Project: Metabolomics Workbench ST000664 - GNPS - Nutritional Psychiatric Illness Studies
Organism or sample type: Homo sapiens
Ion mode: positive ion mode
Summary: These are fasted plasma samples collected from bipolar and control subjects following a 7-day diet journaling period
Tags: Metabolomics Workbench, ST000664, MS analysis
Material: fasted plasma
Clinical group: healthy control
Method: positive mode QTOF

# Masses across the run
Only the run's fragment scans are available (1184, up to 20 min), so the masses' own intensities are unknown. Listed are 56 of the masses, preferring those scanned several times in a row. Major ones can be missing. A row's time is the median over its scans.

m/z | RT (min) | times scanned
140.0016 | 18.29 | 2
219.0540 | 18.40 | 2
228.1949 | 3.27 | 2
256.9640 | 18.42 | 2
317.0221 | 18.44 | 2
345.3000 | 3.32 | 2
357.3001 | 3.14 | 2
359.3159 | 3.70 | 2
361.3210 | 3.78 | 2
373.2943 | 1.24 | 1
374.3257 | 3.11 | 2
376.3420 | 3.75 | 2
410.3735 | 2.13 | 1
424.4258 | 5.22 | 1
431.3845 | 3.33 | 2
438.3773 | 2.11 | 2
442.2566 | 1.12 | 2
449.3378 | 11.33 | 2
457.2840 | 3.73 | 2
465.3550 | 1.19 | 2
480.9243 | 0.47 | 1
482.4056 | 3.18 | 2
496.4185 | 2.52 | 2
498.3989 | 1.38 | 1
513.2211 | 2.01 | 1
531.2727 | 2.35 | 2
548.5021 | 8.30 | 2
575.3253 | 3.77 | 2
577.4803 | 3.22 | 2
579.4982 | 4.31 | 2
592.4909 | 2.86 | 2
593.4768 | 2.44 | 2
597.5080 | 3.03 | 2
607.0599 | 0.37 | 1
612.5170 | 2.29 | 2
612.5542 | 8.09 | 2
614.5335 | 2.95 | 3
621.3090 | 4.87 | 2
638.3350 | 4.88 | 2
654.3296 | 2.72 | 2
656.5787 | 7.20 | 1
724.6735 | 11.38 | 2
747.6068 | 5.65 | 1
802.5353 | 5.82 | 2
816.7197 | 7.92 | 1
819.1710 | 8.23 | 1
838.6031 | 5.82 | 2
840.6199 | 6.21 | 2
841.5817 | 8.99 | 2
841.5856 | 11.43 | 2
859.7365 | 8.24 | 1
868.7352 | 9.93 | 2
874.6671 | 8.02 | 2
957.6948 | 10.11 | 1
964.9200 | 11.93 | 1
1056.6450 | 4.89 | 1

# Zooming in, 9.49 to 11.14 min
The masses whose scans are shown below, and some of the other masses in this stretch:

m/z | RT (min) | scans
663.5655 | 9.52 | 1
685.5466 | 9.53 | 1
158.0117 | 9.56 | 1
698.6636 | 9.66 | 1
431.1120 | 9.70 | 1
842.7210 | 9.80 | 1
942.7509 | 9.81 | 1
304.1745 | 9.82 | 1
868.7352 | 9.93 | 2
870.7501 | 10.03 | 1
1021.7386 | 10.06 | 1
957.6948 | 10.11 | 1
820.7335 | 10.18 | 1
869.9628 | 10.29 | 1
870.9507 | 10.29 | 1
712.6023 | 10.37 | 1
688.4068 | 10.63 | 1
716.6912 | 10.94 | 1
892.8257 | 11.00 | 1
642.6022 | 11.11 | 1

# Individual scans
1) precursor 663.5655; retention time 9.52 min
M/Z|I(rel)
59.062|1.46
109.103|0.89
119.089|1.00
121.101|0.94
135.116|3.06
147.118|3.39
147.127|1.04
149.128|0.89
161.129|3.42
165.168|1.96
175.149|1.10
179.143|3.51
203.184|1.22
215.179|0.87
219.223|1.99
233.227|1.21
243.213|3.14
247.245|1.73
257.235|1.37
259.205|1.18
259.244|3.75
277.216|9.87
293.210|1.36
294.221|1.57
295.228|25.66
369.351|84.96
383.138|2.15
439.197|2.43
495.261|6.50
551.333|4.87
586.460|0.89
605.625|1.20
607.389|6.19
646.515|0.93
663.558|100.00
Tentative formulas, best first: C40H75N2O5+, score 0.18.

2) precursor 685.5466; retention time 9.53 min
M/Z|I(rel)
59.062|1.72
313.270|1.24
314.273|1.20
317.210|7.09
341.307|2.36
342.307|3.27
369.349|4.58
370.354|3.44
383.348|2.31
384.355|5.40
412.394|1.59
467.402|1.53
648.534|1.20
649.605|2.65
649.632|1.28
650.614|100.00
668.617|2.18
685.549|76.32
Best ion formula, uncertain: C45H74NaO3+. Another ion of the same compound would help confirm this. Much of the strong signal is not assigned to this ion.

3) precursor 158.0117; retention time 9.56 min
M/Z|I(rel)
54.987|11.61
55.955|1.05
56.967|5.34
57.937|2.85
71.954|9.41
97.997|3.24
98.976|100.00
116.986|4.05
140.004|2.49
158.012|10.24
Reads as inorganic or metal-containing ion.

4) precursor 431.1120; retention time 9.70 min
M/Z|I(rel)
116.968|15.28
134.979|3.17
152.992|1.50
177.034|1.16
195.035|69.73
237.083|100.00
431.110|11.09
Tentative formulas, best first: C21H18F3N4OS+, score 0.36.

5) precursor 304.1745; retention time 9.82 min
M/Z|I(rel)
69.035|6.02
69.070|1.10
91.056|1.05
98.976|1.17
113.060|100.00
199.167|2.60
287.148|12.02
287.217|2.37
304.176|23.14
[M+NH4]+ of C14H22O6, probably C=C(C)C(=O)OCCOCCOCCOC(=O)C(=C)C. Likely class: Carboxylic acids and derivatives.
Peaks: 304.176: C14H26NO6+ precursor; 287.148: C14H23O6+; 113.060: C6H9O2+ (*CCOC(=O)C(=C)C); 69.035: C4H5O+ (*C(=O)C(=C)C)
Ranked candidates for C14H22O6 [M+NH4]+: C=C(C)C(=O)OCCOCCOCCOC(=O)C(=C)C: 0.79; none of these: 0.21

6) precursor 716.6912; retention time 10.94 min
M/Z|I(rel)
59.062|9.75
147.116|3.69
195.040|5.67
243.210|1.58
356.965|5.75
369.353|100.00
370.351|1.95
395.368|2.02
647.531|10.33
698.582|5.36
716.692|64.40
Tentative formulas, best first: C47H90NO3+, score 0.39.

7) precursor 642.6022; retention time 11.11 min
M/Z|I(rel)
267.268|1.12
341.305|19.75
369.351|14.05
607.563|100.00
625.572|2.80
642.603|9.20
Best ion formula, uncertain: C39H80NO5+.
Peaks: 642.603: C39H80NO5+ precursor; 607.563: C39H75O4+; 341.305: C21H41O3+

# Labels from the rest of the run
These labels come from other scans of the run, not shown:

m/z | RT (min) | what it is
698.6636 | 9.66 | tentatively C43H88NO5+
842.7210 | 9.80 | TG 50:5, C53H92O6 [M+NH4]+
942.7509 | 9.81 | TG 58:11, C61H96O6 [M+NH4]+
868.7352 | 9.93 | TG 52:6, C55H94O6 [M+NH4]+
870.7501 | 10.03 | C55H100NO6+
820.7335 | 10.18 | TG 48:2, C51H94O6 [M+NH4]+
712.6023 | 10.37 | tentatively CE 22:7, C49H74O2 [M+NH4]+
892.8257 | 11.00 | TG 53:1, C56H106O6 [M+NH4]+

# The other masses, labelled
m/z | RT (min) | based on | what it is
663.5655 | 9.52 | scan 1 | no label
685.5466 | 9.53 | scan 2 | tentatively C45H74NaO3+ (the spectrum may be mixed)
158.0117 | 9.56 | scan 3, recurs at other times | probably an inorganic or metal-containing ion (perhaps background, or a peak's tail)
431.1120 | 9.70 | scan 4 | no label
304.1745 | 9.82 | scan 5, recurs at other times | likely C=C(C)C(=O)OCCOCCOCCOC(=O)C(=C)C, C14H22O6 [M+NH4]+, usually a lab contaminant (perhaps background, or a peak's tail)
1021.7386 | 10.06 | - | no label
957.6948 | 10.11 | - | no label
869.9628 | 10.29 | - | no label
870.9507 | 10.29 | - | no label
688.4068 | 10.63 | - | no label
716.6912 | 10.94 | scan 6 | no label
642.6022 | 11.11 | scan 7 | tentatively C39H80NO5+